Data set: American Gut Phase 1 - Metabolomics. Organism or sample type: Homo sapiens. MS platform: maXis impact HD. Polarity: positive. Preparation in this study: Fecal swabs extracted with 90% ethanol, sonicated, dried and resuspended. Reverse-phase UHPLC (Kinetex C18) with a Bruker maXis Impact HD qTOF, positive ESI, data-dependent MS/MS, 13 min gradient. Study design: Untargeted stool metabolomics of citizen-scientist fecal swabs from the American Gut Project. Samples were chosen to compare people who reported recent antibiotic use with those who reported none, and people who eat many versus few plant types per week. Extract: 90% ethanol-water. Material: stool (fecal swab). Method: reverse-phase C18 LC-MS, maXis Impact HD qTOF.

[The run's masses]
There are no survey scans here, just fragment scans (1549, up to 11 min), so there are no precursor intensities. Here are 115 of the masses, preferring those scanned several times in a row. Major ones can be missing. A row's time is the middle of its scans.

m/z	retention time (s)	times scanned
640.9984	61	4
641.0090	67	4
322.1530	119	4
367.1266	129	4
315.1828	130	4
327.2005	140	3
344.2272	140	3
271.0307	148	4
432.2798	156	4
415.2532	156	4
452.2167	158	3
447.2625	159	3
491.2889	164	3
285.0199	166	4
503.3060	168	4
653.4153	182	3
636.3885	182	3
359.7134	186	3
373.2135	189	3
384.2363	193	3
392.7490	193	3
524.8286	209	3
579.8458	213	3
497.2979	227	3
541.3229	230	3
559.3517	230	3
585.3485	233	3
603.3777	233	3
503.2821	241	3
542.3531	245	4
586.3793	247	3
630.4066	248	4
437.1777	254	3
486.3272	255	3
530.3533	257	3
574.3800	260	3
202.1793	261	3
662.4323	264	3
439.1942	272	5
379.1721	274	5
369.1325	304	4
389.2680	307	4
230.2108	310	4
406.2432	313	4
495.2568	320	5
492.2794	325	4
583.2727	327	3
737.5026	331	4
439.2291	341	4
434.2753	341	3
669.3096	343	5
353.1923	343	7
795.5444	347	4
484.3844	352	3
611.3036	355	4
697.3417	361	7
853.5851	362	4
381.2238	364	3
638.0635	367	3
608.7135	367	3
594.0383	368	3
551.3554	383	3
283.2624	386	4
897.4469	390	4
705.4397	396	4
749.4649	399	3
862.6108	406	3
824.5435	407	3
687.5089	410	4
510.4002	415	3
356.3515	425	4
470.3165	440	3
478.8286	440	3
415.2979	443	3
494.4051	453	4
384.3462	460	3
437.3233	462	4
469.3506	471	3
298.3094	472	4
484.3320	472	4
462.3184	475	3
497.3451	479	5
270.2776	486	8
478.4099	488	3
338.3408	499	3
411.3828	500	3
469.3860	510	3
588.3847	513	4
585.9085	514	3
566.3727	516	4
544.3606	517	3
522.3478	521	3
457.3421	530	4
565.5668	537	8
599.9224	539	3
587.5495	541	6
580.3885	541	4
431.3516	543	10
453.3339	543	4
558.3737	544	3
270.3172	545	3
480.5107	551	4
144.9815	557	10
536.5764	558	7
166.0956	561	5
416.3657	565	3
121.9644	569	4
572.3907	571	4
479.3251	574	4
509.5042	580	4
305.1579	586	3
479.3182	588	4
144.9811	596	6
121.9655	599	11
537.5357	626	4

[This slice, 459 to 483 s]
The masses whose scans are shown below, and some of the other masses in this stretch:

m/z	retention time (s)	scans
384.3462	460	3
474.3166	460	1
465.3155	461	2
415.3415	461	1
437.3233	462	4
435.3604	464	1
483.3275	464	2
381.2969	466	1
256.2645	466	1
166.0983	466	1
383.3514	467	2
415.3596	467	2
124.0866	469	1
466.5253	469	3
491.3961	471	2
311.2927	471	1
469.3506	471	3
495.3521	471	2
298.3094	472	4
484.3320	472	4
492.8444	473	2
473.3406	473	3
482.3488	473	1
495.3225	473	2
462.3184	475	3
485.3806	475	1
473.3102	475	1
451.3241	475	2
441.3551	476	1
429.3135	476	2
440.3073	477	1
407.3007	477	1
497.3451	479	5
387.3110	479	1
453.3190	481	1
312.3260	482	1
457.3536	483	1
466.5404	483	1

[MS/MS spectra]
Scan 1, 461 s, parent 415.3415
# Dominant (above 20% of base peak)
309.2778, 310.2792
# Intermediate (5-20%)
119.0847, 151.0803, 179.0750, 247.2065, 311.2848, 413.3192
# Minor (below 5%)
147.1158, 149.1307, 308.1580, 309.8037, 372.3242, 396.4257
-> [M+H]+ of C24H46O5; a weak lead is 2-[2-(2-hydroxyethoxy)ethoxy]ethyl (Z)-octadec-9-enoate, CCCCCCCCC=CCCCCCCCC(=O)OCCOCCOCCO or something close to it. Estimated probability 0.55. Class: Fatty Acyls. A better scan would help confirm this.
Peak assignments: 119.0847 C9H11+; 309.2778 C20H37O2+

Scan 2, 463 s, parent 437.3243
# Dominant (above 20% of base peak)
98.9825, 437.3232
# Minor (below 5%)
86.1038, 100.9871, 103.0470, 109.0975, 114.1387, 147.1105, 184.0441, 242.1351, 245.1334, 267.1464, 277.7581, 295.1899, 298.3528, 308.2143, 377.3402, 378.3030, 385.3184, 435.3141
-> Appears at about the same time as scan 1, and together they fit one molecule, C24H46O5, as [M+H]+ there and [M+Na]+ here. So this ion is probably C24H46NaO5+.

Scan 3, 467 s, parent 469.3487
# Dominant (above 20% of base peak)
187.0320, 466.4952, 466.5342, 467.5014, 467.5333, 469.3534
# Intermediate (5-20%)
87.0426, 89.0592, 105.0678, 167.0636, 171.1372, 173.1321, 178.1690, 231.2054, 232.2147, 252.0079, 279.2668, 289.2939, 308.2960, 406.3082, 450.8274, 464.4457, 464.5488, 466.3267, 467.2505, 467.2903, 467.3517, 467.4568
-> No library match. No confident formula. Low-mass fragments fit 173.1321 C13H17+, 89.0592 C4H9O2+.

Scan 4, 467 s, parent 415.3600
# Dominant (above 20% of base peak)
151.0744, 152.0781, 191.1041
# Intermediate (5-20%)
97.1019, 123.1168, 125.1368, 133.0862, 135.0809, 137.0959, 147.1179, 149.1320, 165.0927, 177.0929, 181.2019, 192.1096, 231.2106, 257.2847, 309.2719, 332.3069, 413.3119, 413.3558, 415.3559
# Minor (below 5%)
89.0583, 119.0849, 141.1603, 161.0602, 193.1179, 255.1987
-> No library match. No confident formula. Low-mass fragments fit 149.1320 C11H17+, 135.0809 C9H11O+, 133.0862 C6H13O3+, 123.1168 C9H15+, 97.1019 C7H13+.

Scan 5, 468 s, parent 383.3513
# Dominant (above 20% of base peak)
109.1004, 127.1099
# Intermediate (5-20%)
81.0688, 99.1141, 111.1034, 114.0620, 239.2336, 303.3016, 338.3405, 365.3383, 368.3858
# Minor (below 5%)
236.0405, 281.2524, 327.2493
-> The ion is C24H47O3+. A better scan would help confirm this. Estimated probability 0.95.
Peak assignments: 81.0688 C6H9+; 109.1004 C8H13+

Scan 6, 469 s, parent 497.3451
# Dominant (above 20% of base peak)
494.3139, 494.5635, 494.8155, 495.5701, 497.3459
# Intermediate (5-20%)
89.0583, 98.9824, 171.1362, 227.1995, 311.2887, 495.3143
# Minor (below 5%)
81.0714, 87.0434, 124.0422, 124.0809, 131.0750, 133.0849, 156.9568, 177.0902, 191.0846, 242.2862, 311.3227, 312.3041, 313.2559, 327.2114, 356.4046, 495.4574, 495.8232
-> Ion formula probably C28H49O7+. A better scan would help confirm this. Some main peaks are unassigned, so the spectrum may be mixed.

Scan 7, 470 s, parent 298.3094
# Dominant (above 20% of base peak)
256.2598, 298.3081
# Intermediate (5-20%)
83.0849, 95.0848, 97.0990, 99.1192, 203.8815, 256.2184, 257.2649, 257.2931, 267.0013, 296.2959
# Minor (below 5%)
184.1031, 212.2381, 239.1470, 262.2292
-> The ion is C19H40NO+. A better scan would help confirm this.

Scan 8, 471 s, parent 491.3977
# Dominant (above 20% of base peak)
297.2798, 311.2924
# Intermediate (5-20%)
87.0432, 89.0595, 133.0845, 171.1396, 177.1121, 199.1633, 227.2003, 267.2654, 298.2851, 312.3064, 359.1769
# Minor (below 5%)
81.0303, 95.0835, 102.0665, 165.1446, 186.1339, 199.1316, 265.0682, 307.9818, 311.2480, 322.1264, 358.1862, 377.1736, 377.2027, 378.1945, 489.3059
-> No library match. No confident formula. Low-mass fragments fit 89.0595 C4H9O2+, 87.0432 C4H7O2+.

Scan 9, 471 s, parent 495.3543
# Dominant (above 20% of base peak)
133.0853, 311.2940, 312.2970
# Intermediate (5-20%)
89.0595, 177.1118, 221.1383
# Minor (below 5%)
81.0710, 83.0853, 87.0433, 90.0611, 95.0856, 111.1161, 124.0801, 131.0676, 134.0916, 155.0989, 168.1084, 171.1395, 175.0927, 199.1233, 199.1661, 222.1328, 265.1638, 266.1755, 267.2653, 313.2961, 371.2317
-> Ion formula probably C24H52N2O6P+. A better scan would help confirm this. Estimated probability 0.79.
Peak assignments: 311.2940 C20H39O2+

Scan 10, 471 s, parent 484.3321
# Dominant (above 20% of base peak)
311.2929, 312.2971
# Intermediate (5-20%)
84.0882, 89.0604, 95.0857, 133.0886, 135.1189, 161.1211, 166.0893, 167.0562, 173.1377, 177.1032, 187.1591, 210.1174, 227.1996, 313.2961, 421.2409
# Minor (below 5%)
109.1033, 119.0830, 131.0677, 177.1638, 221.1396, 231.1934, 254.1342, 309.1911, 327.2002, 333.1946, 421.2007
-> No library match. No confident formula. Low-mass fragments fit 95.0857 C7H11+, 89.0604 C4H9O2+.

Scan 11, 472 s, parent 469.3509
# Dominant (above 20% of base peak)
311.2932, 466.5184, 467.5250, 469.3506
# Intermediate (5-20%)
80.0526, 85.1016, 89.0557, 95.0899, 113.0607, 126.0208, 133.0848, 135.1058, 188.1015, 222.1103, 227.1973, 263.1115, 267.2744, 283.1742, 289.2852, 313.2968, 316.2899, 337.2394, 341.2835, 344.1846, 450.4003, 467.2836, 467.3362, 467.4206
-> Ion formula probably C27H49O6+. A better scan would help confirm this. Estimated probability 0.66.
Peak assignments: 85.1016 C6H13+; 311.2932 C20H39O2+; 341.2835 C24H37O+; 469.3506 C27H49O6+ (precursor)

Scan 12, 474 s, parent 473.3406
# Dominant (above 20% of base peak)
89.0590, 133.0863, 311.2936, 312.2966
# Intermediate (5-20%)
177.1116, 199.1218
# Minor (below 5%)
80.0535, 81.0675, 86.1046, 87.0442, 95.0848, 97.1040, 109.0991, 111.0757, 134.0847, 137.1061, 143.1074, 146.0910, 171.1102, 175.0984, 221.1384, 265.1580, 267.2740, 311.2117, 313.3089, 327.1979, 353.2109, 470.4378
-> [M+Na]+ of C31H46O2; a weak lead is Phylloquinone, CC(=CCC1=C(C)C(=O)c2ccccc2C1=O)CCCC(C)CCCC(C)CCCC(C)C or something close to it. A better scan would help confirm this. Estimated probability 0.52.
Peak assignments: 311.2936 C20H39O2+

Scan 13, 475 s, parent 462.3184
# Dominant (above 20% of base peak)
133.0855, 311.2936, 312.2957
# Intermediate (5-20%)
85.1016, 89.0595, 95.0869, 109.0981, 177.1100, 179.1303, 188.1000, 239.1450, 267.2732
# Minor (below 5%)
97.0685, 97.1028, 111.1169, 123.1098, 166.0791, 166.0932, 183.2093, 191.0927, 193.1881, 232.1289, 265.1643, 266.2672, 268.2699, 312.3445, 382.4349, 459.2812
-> Ion formula probably C27H44NO5+. A better scan would help confirm this. Estimated probability 0.81.
Peak assignments: 85.1016 C6H13+; 311.2936 C20H39O2+
Ranked candidates for C27H40O5 [M+NH4]+: Nummularogenin, CC1CCC2(OC1)OC1CC3C4CCC5CC(O)C(=O)CC5(C)C4CC(=O)C3(C)C1C2C (7%); CC1CCC2(OC1)OC1CC3C4CCC5CC(O)CCC5(C)C4C(=O)C(=O)C3(C)C1C2C (6%); Kammogenin, CC1CCC2(OC1)OC1CC3C4CC=C5CC(O)C(O)CC5(C)C4CC(=O)C3(C)C1C2C (5%); CC1COC2(OC3CC4C5CCC6CC(O)CCC6(C)C5CC(=O)C4(C)C3C2C)C(=O)C1 (3%); not listed (79%)

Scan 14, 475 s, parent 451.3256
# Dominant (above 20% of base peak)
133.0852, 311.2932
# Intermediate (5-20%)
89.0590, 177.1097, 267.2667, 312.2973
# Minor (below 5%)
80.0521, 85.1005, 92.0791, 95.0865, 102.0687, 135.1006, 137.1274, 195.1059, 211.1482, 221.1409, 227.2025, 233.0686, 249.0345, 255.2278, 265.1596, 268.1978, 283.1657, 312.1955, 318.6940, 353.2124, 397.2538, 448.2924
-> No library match. Formula candidates: C23H47O8+ 0.42. Low-mass fragments fit 89.0590 C4H9O2+.

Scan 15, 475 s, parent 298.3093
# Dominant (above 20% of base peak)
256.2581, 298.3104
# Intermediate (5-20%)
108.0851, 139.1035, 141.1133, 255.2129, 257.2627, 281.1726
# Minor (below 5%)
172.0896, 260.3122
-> The ion is C19H40NO+. A better scan would help confirm this.

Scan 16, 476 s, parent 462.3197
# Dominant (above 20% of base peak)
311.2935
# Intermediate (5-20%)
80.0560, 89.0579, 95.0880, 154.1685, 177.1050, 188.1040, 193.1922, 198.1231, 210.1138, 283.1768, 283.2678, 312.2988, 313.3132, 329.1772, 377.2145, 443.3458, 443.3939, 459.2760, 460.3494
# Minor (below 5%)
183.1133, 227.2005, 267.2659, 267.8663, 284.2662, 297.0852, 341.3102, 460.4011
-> Ion formula probably C27H44NO5+. A better scan would help confirm this. Estimated probability 0.80.
Peak assignments: 227.2005 C14H27O2+; 311.2935 C20H39O2+
Ranked candidates for C27H40O5 [M+NH4]+: CC1CCC2(OC1)OC1CC3C4CCC5CC(O)CCC5(C)C4C(=O)C(=O)C3(C)C1C2C (13%); CC1COC2(OC3CC4C5CCC6CC(O)CCC6(C)C5CC(=O)C4(C)C3C2C)C(=O)C1 (8%); Nummularogenin, CC1CCC2(OC1)OC1CC3C4CCC5CC(O)C(=O)CC5(C)C4CC(=O)C3(C)C1C2C (8%); CC1COC2(OC3CC4C5CC(=O)C6CC(O)CCC6(C)C5CCC4(C)C3C2C)C(=O)C1 (7%); not listed (64%)

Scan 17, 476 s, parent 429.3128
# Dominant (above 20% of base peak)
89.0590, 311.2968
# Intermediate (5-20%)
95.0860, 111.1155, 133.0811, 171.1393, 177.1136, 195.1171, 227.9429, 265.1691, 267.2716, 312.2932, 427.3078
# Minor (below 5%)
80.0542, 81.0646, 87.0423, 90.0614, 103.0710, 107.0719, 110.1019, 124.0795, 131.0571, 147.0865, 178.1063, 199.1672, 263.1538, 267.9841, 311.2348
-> Ion formula probably C26H41N2O3+. A better scan would help confirm this.

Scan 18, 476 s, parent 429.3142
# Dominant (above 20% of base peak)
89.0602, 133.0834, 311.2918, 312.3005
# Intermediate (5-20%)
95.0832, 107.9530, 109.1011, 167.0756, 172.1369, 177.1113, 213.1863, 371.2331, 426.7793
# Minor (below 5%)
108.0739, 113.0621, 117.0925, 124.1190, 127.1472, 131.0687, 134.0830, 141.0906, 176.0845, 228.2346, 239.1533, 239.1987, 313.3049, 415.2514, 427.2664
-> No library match. No confident formula. Low-mass fragments fit 109.1011 C8H13+, 89.0602 C4H9O2+.

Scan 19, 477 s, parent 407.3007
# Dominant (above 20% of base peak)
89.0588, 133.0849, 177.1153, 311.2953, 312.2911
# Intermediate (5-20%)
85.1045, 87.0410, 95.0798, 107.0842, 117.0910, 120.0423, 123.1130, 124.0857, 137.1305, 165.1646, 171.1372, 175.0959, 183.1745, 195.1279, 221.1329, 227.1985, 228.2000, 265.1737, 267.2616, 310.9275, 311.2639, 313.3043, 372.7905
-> Ion formula probably C21H43O7+. Estimated probability 0.60.
Peak assignments: 89.0588 C4H9O2+; 117.0910 C6H13O2+; 133.0849 C6H13O3+; 171.1372 C10H19O2+; 175.0959 C8H15O4+; 183.1745 C12H23O+; 311.2953 C20H39O2+

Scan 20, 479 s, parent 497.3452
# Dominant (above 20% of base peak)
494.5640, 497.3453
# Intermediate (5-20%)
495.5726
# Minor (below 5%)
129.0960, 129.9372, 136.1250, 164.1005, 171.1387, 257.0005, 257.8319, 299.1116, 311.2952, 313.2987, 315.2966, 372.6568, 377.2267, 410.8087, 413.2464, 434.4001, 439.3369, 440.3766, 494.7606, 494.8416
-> Ion formula probably C28H49O7+. A better scan would help confirm this.

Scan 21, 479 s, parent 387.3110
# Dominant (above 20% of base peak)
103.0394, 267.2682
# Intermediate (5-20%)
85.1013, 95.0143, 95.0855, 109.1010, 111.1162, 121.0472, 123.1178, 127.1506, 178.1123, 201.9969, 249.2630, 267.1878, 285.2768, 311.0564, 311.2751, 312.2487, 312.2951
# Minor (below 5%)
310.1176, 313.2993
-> Ion formula probably C22H43O5+. Estimated probability 0.73.
Peak assignments: 85.1013 C6H13+; 95.0855 C7H11+; 103.0394 C4H7O3+; 109.1010 C8H13+; 111.1162 C8H15+; 267.2682 C18H35O+; 285.2768 C18H37O2+
Ranked candidates for C22H42O5 [M+H]+: [2-(2-hydroxyethoxy)oxiran-2-yl] octadecanoate, CCCCCCCCCCCCCCCCCC(=O)OC1(OCCO)CO1 (14%); 1-(4-acetyloxynonoxy)nonan-4-yl acetate, CCCCCC(CCCOCCCC(CCCCC)OC(C)=O)OC(C)=O (5%); (1,2-dihydroxy-3-oxobutan-2-yl) octadecanoate, CCCCCCCCCCCCCCCCCC(=O)OC(O)(CO)C(C)=O (3%); not listed (78%)

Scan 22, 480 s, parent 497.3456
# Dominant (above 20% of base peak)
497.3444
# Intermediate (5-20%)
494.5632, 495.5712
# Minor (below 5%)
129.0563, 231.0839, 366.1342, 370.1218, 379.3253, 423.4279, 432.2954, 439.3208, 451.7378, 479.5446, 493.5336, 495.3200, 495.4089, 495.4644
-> Ion formula probably C28H49O7+. A better scan would help confirm this.

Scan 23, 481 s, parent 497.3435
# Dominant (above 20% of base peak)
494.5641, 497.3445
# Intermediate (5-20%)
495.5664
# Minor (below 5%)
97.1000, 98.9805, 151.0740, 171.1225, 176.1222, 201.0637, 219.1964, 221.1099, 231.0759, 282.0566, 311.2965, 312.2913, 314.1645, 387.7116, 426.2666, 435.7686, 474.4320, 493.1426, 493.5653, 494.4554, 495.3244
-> Ion formula probably C28H49O7+. A better scan would help confirm this.

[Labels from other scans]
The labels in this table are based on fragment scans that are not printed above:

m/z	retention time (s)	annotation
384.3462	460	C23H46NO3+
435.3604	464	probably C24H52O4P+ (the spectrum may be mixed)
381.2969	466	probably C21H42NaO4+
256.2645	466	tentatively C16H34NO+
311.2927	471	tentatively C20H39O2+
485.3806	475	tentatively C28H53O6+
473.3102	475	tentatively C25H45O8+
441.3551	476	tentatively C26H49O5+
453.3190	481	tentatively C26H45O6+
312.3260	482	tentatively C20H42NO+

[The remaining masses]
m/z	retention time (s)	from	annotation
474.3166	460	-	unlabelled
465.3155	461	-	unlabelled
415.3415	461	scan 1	tentatively 2-[2-(2-hydroxyethoxy)ethoxy]ethyl (Z)-octadec-9-enoate or an isomer, C24H46O5 [M+H]+, usually a lab contaminant
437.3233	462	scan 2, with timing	probably [M+Na]+ of the molecule that gives 415.3415 (C24H46O5), usually a lab contaminant
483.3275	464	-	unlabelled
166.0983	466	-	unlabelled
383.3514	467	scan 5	probably C24H47O3+
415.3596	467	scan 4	unlabelled
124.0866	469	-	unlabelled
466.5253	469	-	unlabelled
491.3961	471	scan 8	unlabelled
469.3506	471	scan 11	tentatively C27H49O6+
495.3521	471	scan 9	tentatively C24H52N2O6P+
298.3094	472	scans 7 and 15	probably C19H40NO+
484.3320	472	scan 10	unlabelled
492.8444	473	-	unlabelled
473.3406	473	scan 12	tentatively Phylloquinone or an isomer, C31H46O2 [M+Na]+, though it lies in a PEG-type series
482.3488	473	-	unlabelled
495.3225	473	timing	probably [M+2Na-H]+ of the molecule that gives 473.3406 (tentatively Phylloquinone or an isomer), though it lies in a PEG-type series
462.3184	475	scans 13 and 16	tentatively C27H44NO5+
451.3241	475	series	likely a PEG-type polymer or detergent, in a series 44.026 Da apart in neutral mass
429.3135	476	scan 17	tentatively C26H41N2O3+
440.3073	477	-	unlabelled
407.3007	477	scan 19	tentatively C21H43O7+, in a PEG-type series, so probably a contaminant
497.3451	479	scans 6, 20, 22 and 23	tentatively C28H49O7+ (the spectrum may be mixed)
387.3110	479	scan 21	tentatively C22H43O5+
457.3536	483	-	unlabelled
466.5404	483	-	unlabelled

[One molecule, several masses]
- At 461 s, 2 masses probably come from one molecule, tentatively 2-[2-(2-hydroxyethoxy)ethoxy]ethyl (Z)-octadec-9-enoate or an isomer (C24H46O5), usually a lab contaminant: 415.3415 [M+H]+ and 437.3233 [M+Na]+.
- At 473 s, 2 masses probably come from one molecule, tentatively Phylloquinone or an isomer (C31H46O2), though it lies in a PEG-type series: 473.3406 [M+Na]+ and 495.3225 [M+2Na-H]+.